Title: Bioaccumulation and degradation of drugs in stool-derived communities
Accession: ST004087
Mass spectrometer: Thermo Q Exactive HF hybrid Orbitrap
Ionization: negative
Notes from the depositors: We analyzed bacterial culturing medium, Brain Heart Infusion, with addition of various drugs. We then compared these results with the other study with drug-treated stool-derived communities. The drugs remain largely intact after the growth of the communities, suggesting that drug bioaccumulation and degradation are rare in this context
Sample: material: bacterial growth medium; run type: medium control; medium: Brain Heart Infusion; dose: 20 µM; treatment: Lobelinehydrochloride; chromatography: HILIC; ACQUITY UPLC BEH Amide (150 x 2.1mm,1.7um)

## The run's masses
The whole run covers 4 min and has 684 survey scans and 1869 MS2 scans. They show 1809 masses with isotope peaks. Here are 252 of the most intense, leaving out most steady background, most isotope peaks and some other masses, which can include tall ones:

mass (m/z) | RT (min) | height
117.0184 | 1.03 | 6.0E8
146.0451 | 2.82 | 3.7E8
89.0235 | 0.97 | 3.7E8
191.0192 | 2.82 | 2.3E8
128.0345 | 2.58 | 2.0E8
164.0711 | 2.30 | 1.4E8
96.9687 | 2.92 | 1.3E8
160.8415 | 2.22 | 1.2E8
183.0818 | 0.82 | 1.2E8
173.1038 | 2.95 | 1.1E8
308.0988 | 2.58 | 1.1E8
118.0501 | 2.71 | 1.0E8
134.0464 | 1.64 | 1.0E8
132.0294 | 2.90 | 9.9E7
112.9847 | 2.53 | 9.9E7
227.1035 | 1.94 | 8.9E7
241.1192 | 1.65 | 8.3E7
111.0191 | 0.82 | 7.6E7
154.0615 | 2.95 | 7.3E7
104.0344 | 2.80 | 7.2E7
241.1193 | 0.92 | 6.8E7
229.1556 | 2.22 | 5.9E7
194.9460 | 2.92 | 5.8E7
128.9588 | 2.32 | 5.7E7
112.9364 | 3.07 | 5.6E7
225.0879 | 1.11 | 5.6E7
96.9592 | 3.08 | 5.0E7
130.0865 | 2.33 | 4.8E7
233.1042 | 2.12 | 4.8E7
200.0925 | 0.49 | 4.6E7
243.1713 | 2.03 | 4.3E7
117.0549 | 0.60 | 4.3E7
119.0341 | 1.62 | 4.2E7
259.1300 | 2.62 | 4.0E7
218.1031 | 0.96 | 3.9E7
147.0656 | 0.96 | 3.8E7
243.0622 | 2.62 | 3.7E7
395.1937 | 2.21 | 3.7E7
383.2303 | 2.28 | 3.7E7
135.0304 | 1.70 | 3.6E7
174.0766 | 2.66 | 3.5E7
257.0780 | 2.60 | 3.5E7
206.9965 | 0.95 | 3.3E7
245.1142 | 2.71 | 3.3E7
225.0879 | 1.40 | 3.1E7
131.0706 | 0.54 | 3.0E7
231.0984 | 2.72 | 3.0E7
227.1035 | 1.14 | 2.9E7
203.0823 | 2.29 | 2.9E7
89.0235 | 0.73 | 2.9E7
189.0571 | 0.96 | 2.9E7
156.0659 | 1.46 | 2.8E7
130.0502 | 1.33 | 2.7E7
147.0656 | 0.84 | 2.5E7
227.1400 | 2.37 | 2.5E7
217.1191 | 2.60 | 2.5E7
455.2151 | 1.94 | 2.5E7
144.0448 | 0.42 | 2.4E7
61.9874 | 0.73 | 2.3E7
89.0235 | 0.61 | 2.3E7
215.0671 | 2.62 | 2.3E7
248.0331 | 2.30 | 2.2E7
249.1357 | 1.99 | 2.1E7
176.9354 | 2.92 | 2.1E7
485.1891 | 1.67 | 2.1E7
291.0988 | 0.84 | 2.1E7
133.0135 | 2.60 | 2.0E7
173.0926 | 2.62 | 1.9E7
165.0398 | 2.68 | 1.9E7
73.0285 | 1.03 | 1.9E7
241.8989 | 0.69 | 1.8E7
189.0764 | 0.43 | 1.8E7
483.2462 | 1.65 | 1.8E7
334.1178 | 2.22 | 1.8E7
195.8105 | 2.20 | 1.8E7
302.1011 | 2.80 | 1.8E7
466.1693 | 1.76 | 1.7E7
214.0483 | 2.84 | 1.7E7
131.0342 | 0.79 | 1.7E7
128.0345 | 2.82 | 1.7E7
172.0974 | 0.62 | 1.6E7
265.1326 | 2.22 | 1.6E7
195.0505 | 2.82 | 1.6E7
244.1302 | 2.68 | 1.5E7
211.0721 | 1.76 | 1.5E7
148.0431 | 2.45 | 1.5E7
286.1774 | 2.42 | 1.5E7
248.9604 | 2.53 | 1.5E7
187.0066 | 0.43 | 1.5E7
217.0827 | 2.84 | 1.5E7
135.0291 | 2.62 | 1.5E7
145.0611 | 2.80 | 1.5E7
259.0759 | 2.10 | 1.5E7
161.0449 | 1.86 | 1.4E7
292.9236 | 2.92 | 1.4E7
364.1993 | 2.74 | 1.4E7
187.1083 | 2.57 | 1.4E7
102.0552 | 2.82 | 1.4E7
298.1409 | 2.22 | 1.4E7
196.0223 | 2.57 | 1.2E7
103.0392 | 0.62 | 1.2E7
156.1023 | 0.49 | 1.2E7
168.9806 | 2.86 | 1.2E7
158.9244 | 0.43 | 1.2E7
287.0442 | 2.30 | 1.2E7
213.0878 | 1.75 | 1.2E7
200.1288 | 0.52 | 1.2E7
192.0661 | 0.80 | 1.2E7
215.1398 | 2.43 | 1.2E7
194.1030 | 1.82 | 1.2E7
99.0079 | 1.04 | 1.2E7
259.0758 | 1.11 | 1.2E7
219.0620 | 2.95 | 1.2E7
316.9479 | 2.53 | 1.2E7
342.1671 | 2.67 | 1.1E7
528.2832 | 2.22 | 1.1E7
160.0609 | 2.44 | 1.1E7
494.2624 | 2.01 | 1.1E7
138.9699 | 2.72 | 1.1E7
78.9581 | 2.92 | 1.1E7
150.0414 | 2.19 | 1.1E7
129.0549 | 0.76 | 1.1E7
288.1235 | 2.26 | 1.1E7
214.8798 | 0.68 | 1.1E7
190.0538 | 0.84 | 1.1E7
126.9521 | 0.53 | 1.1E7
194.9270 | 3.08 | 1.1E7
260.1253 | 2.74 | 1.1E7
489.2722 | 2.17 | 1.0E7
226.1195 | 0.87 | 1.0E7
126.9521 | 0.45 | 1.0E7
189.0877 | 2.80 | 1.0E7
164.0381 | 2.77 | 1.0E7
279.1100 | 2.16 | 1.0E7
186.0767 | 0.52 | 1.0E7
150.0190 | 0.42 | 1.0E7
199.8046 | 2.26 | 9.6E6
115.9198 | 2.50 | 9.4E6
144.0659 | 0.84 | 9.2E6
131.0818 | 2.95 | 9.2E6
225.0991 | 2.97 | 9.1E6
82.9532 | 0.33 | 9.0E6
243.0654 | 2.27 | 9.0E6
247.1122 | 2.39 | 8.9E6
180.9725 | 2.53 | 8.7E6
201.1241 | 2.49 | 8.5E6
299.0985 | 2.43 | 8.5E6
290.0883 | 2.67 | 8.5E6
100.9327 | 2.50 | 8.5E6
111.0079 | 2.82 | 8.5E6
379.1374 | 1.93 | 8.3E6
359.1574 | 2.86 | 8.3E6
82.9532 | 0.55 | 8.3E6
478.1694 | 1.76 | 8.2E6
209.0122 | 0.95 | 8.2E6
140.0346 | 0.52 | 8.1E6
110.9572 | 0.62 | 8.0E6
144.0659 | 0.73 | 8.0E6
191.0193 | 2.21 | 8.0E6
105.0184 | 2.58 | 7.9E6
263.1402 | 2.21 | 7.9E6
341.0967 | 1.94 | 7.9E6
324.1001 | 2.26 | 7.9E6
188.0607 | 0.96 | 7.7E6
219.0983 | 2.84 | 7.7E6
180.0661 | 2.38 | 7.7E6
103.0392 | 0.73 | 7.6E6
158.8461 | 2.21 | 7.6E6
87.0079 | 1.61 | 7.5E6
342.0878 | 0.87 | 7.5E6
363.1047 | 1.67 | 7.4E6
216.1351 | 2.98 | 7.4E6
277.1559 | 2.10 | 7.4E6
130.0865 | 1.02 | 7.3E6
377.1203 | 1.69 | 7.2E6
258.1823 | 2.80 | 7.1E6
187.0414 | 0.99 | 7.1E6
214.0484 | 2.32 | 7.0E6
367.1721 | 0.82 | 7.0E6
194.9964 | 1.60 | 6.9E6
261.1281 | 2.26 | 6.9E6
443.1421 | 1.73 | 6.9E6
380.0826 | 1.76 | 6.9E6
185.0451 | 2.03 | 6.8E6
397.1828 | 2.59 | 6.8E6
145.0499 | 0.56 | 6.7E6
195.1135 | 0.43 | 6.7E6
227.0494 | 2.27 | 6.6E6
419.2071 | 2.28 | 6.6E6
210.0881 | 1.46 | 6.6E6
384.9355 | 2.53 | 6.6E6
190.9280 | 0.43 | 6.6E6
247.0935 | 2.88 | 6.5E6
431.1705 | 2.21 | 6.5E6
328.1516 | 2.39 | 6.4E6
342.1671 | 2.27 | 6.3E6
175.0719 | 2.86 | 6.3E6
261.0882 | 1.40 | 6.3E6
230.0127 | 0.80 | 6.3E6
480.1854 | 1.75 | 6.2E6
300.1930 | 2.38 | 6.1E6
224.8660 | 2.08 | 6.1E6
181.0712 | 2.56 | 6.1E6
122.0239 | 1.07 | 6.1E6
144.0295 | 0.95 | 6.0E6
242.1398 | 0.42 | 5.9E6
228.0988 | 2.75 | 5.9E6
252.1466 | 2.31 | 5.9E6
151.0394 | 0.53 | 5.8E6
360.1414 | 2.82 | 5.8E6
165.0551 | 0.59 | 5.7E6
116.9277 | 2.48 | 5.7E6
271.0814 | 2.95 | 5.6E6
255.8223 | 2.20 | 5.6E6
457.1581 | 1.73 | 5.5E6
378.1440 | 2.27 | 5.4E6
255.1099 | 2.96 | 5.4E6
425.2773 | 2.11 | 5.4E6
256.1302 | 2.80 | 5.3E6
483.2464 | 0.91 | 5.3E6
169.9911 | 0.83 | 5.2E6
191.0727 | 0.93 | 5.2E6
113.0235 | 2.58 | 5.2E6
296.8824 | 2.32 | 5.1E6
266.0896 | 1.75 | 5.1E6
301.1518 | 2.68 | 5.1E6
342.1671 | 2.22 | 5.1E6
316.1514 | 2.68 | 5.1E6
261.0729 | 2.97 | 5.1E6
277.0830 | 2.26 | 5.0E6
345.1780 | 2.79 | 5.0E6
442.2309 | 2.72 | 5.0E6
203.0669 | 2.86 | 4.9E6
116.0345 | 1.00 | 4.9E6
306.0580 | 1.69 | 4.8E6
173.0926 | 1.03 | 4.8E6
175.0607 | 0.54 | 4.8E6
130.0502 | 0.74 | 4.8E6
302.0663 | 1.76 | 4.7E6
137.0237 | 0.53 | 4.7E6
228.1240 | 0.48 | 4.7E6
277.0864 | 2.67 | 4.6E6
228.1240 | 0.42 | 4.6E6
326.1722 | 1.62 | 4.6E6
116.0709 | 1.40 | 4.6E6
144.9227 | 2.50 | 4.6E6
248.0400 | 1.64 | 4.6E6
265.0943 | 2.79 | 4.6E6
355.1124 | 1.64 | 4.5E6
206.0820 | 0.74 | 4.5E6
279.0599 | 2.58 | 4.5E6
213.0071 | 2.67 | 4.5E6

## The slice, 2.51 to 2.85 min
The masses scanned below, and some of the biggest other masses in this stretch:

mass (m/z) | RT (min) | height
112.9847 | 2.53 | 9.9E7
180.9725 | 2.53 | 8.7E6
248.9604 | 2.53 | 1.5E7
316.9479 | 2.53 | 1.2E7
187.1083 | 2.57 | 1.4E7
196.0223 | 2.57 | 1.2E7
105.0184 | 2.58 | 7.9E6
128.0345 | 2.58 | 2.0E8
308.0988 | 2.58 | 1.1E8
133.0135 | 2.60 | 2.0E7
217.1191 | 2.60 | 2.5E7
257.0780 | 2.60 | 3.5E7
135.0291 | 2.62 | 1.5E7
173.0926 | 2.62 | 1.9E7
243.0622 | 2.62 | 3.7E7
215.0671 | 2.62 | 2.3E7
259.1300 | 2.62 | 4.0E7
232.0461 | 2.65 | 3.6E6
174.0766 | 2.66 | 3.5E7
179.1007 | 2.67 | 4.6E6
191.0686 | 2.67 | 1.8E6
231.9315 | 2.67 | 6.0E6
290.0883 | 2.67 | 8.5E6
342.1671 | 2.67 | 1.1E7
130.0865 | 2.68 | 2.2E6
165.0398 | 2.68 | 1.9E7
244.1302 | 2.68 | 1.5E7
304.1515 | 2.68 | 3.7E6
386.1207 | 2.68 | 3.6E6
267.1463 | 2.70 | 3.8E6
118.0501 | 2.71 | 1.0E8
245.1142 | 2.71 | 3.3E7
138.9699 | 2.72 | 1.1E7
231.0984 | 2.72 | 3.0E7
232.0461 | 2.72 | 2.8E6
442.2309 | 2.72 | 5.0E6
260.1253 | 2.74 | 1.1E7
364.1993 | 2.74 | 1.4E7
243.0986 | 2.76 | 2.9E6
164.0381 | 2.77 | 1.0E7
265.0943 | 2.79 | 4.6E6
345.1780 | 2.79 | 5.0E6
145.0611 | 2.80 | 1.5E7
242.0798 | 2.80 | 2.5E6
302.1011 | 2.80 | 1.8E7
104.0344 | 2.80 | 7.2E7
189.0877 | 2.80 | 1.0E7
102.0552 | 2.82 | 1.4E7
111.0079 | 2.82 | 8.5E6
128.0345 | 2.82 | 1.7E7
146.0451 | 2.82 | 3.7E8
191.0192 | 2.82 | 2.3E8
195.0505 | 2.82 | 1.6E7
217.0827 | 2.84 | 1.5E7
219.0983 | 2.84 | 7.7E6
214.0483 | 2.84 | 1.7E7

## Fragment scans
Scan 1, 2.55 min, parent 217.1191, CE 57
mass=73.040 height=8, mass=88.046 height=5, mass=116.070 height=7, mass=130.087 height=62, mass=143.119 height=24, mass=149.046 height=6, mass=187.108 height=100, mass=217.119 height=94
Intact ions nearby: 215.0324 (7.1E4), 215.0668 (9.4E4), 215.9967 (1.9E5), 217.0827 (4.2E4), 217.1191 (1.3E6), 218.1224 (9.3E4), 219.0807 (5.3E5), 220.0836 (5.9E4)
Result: [M-H]- of C9H18N2O4; probably Serylleucine, CC(C)CC(NC(=O)C(N)CO)C(=O)O or a near isomer. Confidence 0.72. Likely class: Carboxylic acids and derivatives.
Assigned peaks: 217.119: precursor; 187.108: C8H15N2O3- loss of CH2O; 143.119: C7H15N2O- loss of C2H2O3; 130.087: C6H12NO2- loss of C3H5NO2; 116.070: C5H10NO2-; 73.040: C2H5N2O-
Candidates for C9H18N2O4 [M-H]-, with the chance of each: Serylleucine, CC(C)CC(NC(=O)C(N)CO)C(=O)O (39%); Ser-Ile, CCC(C)C(NC(=O)C(N)CO)C(=O)O (12%); not listed (49%)

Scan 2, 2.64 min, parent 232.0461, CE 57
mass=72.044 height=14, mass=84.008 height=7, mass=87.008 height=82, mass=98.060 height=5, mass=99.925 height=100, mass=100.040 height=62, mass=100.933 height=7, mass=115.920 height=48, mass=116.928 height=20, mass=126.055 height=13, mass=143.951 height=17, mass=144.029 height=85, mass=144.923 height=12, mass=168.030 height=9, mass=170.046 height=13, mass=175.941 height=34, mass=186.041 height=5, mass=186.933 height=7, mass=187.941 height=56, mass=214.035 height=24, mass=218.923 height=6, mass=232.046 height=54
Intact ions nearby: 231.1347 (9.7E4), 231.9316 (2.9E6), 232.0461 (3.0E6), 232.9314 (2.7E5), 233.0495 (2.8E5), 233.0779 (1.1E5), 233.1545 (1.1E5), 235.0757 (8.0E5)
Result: The ion is C8H10NO7-. Confidence 0.99. The spectrum may be mixed.
Assigned peaks: 232.046: precursor; 214.035: C8H8NO6- loss of H2O; 186.041: C7H8NO5- loss of CH2O2; 170.046: C7H8NO4- loss of CH2O3; 168.030: C7H6NO4- loss of CH2O2 + H2O; 144.029: C5H6NO4- loss of C3H4O3; 126.055: C6H8NO2-; 100.040: C4H6NO2-; 98.060: C5H8NO-; 87.008: C3H3O3-; 84.008: C3H2NO2-; 72.044: C3H6NO-

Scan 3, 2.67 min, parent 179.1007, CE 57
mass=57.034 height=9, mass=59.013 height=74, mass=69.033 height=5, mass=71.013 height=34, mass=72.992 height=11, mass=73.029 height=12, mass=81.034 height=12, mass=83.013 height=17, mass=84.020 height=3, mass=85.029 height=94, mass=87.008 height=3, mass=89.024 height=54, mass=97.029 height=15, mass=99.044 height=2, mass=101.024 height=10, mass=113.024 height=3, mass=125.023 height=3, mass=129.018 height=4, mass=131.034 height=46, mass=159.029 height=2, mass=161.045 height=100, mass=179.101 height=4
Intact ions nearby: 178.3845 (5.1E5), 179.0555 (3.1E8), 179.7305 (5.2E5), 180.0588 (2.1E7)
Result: No confident match or formula. The spectrum may be mixed.

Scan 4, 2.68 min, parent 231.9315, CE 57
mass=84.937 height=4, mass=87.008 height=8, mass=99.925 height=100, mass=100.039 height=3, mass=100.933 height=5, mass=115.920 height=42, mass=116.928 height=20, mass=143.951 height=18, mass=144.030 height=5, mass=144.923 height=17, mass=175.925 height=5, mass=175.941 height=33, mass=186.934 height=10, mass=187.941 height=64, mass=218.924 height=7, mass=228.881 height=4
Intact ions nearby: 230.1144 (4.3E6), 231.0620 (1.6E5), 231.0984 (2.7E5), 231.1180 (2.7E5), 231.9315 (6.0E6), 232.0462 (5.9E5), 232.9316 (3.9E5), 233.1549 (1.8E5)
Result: Reads as inorganic or metal-containing ion. Confidence 0.80.

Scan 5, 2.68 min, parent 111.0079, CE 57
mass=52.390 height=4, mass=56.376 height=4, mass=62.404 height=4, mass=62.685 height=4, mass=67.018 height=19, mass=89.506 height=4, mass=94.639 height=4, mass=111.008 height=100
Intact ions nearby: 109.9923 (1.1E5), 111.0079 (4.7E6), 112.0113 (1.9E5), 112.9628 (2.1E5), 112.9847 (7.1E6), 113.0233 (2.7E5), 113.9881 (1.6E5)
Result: The ion is C5H3O3-. This scan alone may not settle the call.

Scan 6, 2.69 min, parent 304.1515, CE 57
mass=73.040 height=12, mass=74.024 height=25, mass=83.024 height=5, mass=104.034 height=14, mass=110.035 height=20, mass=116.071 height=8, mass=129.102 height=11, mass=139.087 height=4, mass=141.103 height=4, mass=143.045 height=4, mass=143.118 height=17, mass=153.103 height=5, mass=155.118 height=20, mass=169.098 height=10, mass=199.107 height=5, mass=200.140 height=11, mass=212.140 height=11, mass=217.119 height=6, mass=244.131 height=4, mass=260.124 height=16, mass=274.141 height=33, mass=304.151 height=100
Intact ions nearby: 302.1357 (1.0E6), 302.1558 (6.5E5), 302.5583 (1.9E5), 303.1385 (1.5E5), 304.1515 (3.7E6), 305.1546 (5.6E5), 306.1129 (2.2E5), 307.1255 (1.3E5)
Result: Ion formula probably C12H22N3O6-. Confidence 0.51.
Assigned peaks: 304.151: precursor; 260.124: C10H18N3O5- loss of C2H4O; 217.119: C9H17N2O4- loss of C3H5NO2; 212.140: C10H18N3O2- loss of C2H4O4; 199.107: C9H15N2O3-; 169.098: C8H13N2O2-; 155.118: C8H15N2O-; 153.103: C8H13N2O-; 143.118: C7H15N2O-; 143.045: C5H7N2O3-; 141.103: C7H13N2O-; 139.087: C7H11N2O-; 129.102: C6H13N2O-; 116.071: C5H10NO2-; 110.035: C4H4N3O-; 104.034: C3H6NO3-; 83.024: C3H3N2O-; 74.024: C2H4NO2-; 73.040: C2H5N2O-

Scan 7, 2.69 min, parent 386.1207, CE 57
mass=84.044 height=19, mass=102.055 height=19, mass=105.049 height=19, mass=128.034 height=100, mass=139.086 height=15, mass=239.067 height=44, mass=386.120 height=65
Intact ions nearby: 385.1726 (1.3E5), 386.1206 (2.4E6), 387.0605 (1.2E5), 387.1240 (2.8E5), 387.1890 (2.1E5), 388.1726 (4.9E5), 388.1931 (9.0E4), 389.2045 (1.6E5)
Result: The ion is C15H20N3O9-. This scan alone may not settle the call. Confidence 0.97.
Assigned peaks: 386.120: precursor; 239.067: C10H11N2O5-; 139.086: C7H11N2O-; 128.034: C5H6NO3-; 102.055: C4H8NO2-; 84.044: C4H6NO-

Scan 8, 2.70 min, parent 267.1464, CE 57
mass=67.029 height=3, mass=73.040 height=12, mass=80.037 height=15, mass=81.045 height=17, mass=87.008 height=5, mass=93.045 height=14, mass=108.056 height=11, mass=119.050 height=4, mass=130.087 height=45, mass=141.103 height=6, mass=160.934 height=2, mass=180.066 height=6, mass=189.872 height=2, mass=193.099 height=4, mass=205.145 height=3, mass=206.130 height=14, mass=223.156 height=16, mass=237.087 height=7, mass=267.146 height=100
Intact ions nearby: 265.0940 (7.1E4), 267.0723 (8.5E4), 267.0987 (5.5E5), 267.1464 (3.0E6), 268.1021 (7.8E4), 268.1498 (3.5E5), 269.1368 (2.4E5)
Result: [M-H]- of C12H20N4O3; a weak lead is Histidinyl-Leucine, CC(C)CC(NC(=O)C(N)Cc1c[nH]cn1)C(=O)O or something close to it. Confidence 0.58. Likely class: Carboxylic acids and derivatives.
Assigned peaks: 267.146: precursor; 223.156: C11H19N4O- loss of CO2; 206.130: C11H16N3O- loss of CH3NO2; 205.145: C11H17N4- loss of CH2O3; 180.066: C9H10NO3- loss of C3H9N3; 141.103: C7H13N2O-; 130.087: C6H12NO2-; 119.050: C8H7O-; 108.056: C5H6N3-; 93.045: C5H5N2-; 87.008: C3H3O3-; 81.045: C4H5N2-; 73.040: C2H5N2O-; 67.029: C3H3N2-
Candidates for C12H20N4O3 [M-H]-, with the chance of each: Histidinyl-Leucine, CC(C)CC(NC(=O)C(N)Cc1c[nH]cn1)C(=O)O (26%); Histidinyl-Isoleucine, CCC(C)C(NC(=O)C(N)Cc1c[nH]cn1)C(=O)O (16%); not listed (58%)

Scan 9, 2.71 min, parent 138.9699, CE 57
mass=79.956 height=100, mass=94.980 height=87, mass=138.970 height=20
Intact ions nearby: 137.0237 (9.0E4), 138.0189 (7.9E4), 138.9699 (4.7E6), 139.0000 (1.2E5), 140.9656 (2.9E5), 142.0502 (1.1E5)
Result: [M-H]- of C2H4O5S, probably Sulfoacetic acid, O=C(O)CS(=O)(=O)O. Confidence 0.80. Likely class: Organic sulfonic acids and derivatives.
Assigned peaks: 138.970: precursor; 94.980: CH3O3S- loss of CO2
Candidates for C2H4O5S [M-H]-, with the chance of each: Sulfoacetic acid, O=C(O)CS(=O)(=O)O (80%); not listed (20%)

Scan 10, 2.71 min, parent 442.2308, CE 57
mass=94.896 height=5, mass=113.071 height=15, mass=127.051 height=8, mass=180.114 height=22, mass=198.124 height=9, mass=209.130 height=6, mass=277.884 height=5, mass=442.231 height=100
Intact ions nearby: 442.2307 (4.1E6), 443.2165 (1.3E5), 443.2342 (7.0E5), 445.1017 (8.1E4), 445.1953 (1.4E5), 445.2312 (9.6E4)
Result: No annotation.

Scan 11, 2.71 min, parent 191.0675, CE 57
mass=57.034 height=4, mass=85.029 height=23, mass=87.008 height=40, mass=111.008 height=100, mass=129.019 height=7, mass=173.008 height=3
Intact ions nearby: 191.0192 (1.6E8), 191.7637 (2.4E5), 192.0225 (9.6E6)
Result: Ion formula probably C6H11N2O5-. Confidence 0.80. The spectrum may be mixed.
Assigned peaks: 129.019: C5H5O4- loss of CH6N2O; 111.008: C5H3O3-; 87.008: C3H3O3-; 85.029: C4H5O2-; 57.034: C3H5O-

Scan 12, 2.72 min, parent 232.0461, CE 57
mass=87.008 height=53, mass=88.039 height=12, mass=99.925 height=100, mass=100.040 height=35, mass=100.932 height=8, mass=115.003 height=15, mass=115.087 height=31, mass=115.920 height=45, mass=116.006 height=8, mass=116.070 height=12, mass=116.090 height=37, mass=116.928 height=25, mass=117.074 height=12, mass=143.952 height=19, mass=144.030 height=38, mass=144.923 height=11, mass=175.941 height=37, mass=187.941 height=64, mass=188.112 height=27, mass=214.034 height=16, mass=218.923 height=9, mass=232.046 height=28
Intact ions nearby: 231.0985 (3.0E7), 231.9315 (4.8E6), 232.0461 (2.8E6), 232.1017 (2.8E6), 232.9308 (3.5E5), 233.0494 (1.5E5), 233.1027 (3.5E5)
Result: The ion is C8H10NO7-. Much of the strong signal is not assigned to this ion. The spectrum may be mixed.

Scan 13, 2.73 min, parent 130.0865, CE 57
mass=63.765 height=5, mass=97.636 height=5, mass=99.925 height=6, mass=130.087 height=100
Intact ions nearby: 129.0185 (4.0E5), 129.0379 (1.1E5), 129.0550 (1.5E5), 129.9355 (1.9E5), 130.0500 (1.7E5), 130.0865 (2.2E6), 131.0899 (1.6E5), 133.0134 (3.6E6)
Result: Ion formula probably C6H12NO2-. This scan alone may not settle the call.

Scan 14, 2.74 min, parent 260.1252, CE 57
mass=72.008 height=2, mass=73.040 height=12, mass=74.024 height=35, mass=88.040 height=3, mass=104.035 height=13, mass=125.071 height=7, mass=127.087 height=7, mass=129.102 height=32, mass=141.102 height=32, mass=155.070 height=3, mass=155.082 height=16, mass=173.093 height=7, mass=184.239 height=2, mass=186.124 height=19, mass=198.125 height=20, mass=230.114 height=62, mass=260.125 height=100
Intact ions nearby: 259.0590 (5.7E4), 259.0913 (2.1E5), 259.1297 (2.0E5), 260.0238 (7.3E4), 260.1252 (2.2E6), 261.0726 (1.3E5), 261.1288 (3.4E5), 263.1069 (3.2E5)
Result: Ranked ion formulas (unconfirmed): C10H18N3O5- 0.85. If right, neutral C10H19N3O5, [M-H]-. Assuming C10H18N3O5-: peaks explained: 230.114 C9H16N3O4-, 198.125 C9H16N3O2-, 186.124 C8H16N3O2-, 173.093 C7H13N2O3-, 155.082 C7H11N2O2-, 155.070 C8H11O3-, 141.102 C7H13N2O-, 129.102 C6H13N2O-, 127.087 C6H11N2O-, 125.071 C6H9N2O-, 104.035 C3H6NO3-, 88.040 C3H6NO2-, 74.024 C2H4NO2-, 73.040 C2H5N2O-. Neutral losses: CH2O to 230.114, C2H2O3 to 186.124.

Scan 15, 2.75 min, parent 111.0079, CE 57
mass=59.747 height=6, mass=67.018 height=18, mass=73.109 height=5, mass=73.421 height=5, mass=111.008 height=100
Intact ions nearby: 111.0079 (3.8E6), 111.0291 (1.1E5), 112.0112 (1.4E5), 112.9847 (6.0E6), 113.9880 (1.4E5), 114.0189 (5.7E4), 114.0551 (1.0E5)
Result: Likely formula C5H4O3 ([M-H]-, ion C5H3O3-). This scan alone may not settle the call. Confidence 0.86.
Assigned peaks: 111.008: precursor; 67.018: C4H3O- loss of CO2
Candidates for C5H4O3 [M-H]-, with the chance of each: 3-Furoic acid, O=C(O)c1ccoc1 (32%); 2-Furoic acid, O=C(O)c1ccco1 (7%); Itaconic anhydride, C=C1CC(=O)OC1=O (3%); not listed (58%)

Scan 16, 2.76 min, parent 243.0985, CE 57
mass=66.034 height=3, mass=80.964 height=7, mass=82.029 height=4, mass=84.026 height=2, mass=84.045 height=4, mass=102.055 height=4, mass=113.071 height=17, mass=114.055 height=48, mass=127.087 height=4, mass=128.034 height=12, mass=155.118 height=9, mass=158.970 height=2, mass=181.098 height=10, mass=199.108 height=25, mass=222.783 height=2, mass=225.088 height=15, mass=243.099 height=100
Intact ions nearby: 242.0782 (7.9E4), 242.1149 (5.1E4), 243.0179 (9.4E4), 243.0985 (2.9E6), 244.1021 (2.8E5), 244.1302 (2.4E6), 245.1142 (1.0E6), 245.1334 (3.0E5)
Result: [M-H]- of C10H16N2O5; a weak lead is Prolylglutamic acid, O=C(O)CCC(NC(=O)C1CCCN1)C(=O)O or something close to it. Confidence 0.60. Likely class: Carboxylic acids and derivatives.
Assigned peaks: 243.099: precursor; 199.108: C9H15N2O3- loss of CO2; 155.118: C8H15N2O- loss of C2O4; 128.034: C5H6NO3-; 127.087: C6H11N2O-; 114.055: C5H8NO2-; 113.071: C5H9N2O-; 102.055: C4H8NO2-; 84.045: C4H6NO-; 82.029: C4H4NO-; 66.034: C4H4N-

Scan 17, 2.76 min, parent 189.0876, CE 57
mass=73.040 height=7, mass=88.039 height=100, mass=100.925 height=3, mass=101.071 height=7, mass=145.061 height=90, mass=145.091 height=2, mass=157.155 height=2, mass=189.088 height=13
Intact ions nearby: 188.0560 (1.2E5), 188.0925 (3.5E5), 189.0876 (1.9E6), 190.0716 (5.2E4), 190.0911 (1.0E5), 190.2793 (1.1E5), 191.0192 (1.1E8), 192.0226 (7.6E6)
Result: [M-H]- of C7H14N2O4; a weak lead is H-thr-ala-oh, CC(NC(=O)C(N)C(C)O)C(=O)O or something close to it. Confidence 0.57. Likely class: Carboxylic acids and derivatives.
Assigned peaks: 189.088: precursor; 145.061: C5H9N2O3- loss of C2H4O; 101.071: C4H9N2O- loss of C3H4O3; 88.039: C3H6NO2-; 73.040: C2H5N2O-

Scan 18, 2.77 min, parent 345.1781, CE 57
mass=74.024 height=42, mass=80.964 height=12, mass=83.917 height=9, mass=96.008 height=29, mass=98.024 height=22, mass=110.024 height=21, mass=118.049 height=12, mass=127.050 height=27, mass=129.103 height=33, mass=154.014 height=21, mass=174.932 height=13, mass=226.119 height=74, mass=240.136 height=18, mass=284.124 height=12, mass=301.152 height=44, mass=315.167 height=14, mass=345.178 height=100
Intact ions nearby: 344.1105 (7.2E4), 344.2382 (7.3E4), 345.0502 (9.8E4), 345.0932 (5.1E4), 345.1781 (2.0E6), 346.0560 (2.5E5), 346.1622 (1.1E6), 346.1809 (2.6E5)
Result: Likely magnesium adduct ion: MgC18H27NO4-. Confidence 0.54.

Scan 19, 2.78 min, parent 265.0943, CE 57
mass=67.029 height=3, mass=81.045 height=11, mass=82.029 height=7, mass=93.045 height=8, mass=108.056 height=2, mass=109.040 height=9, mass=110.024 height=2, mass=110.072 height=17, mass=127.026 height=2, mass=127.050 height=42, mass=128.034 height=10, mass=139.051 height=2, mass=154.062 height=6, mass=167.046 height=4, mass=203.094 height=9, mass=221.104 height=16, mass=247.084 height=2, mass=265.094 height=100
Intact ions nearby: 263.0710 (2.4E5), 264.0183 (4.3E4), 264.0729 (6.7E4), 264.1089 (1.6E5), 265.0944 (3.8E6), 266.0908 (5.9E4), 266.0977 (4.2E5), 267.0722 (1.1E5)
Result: [M-H]- of C11H14N4O4; probably O=C1CCC(C(=O)NC(Cc2cnc[nH]2)C(=O)O)N1 or a near isomer. Confidence 0.71. Likely class: Carboxylic acids and derivatives.
Assigned peaks: 265.094: precursor; 221.104: C10H13N4O2- loss of CO2; 154.062: C6H8N3O2-; 139.051: C6H7N2O2-; 128.034: C5H6NO3-; 127.050: C5H7N2O2-; 110.072: C5H8N3-; 110.024: C5H4NO2-; 109.040: C5H5N2O-; 108.056: C5H6N3-; 93.045: C5H5N2-; 82.029: C4H4NO-; 81.045: C4H5N2-; 67.029: C3H3N2-

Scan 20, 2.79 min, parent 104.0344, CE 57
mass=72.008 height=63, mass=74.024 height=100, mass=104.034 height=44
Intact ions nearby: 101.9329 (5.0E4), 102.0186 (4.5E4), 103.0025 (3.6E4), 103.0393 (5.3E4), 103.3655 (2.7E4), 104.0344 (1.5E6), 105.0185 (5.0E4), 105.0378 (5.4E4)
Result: [M-H]- of C3H7NO3, probably SERINE, NC(CO)C(=O)O. Confidence 0.86. Likely class: Carboxylic acids and derivatives. This scan alone may not settle the call.
Assigned peaks: 104.034: precursor; 74.024: C2H4NO2- glycinate; 72.008: C2H2NO2- loss of CH4O
Candidates for C3H7NO3 [M-H]-, with the chance of each: SERINE, NC(CO)C(=O)O (86%); not listed (14%)

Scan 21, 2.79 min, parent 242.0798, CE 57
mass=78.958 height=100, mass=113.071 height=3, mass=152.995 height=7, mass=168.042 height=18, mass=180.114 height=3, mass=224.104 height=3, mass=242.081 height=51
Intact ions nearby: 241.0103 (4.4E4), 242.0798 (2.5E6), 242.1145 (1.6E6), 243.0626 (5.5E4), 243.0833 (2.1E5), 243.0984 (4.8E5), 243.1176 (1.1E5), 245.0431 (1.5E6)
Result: Ranked ion formulas (unconfirmed): C7H17NO6P- 0.89. If right, neutral C7H18NO6P, [M-H]-. Assuming C7H17NO6P-: peaks explained: 168.042 C4H11NO4P-, 152.995 C3H6O5P-, 78.958 O3P-.

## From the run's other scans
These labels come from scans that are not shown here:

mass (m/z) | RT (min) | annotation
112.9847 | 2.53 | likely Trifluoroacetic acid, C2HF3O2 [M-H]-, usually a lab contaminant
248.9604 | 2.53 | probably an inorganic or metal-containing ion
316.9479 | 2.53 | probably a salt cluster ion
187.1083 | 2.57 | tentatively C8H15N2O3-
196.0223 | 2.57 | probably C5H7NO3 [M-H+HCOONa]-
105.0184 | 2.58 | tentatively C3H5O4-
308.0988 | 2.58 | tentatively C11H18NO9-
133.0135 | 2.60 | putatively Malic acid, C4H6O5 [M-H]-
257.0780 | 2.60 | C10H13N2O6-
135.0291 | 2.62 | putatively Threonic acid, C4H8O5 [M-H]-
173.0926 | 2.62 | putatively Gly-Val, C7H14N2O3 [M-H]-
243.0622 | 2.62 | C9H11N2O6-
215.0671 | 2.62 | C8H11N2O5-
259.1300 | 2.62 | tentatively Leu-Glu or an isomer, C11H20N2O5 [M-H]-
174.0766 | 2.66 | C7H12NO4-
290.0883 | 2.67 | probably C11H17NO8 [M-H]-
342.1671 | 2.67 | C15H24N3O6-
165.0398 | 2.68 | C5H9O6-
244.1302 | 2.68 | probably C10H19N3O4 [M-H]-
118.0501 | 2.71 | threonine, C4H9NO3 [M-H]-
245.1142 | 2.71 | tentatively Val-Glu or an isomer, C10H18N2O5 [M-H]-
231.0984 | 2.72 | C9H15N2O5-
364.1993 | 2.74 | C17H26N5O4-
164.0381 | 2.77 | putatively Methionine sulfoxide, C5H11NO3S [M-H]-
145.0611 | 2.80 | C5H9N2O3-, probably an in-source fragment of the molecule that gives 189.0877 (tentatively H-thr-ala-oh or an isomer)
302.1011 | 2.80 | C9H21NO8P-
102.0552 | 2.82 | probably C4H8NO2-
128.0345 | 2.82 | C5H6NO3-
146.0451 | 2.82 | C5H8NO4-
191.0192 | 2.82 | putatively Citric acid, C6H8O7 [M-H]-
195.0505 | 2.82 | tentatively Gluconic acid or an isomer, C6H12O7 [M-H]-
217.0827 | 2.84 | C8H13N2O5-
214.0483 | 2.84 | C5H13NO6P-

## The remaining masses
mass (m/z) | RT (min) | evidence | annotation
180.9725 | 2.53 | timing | probably [M-H+HCOONa]- of the molecule that gives 112.9847 (likely Trifluoroacetic acid), usually a lab contaminant
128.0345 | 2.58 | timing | probably [M-H]- of the molecule that gives 196.0223 (C5H7NO3)
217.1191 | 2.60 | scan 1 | likely Serylleucine or an isomer, C9H18N2O4 [M-H]-
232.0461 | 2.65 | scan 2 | C8H10NO7- (the spectrum may be mixed)
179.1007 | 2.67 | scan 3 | unassigned
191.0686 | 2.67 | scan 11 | tentatively C6H11N2O5- (the spectrum may be mixed)
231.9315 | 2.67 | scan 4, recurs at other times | probably an inorganic or metal-containing ion (perhaps background, or a peak's tail)
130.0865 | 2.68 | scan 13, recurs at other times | tentatively C6H12NO2- (perhaps background, or a peak's tail)
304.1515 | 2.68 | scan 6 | tentatively C12H22N3O6-
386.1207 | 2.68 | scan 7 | probably C15H20N3O9-
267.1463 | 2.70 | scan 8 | tentatively Histidinyl-Leucine or an isomer, C12H20N4O3 [M-H]-
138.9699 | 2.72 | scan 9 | likely Sulfoacetic acid, C2H4O5S [M-H]-
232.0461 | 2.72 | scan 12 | probably C8H10NO7- (the spectrum may be mixed)
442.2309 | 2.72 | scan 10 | unassigned
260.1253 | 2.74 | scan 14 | unassigned
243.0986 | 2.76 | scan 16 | tentatively Prolylglutamic acid or an isomer, C10H16N2O5 [M-H]-
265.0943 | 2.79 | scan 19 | likely O=C1CCC(C(=O)NC(Cc2cnc[nH]2)C(=O)O)N1 or an isomer, C11H14N4O4 [M-H]-
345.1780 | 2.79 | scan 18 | probably a magnesium adduct ion
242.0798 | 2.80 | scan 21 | unassigned
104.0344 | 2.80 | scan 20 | likely SERINE, C3H7NO3 [M-H]-
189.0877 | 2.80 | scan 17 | tentatively H-thr-ala-oh or an isomer, C7H14N2O4 [M-H]-
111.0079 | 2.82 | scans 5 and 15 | probably C5H4O3 [M-H]-
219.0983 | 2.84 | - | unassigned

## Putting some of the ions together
- At 2.53 min, 2 masses probably come from one molecule, likely Trifluoroacetic acid (C2HF3O2), usually a lab contaminant: 112.9847 [M-H]- and 180.9725 [M-H+HCOONa]-.
- At 2.57 min, 2 masses probably come from one molecule, C5H7NO3: 196.0223 [M-H+HCOONa]- and 128.0345 [M-H]-.
- At 2.80 min, 2 masses probably come from one molecule, tentatively H-thr-ala-oh or an isomer (C7H14N2O4): 189.0877 [M-H]- and 145.0611 fragment.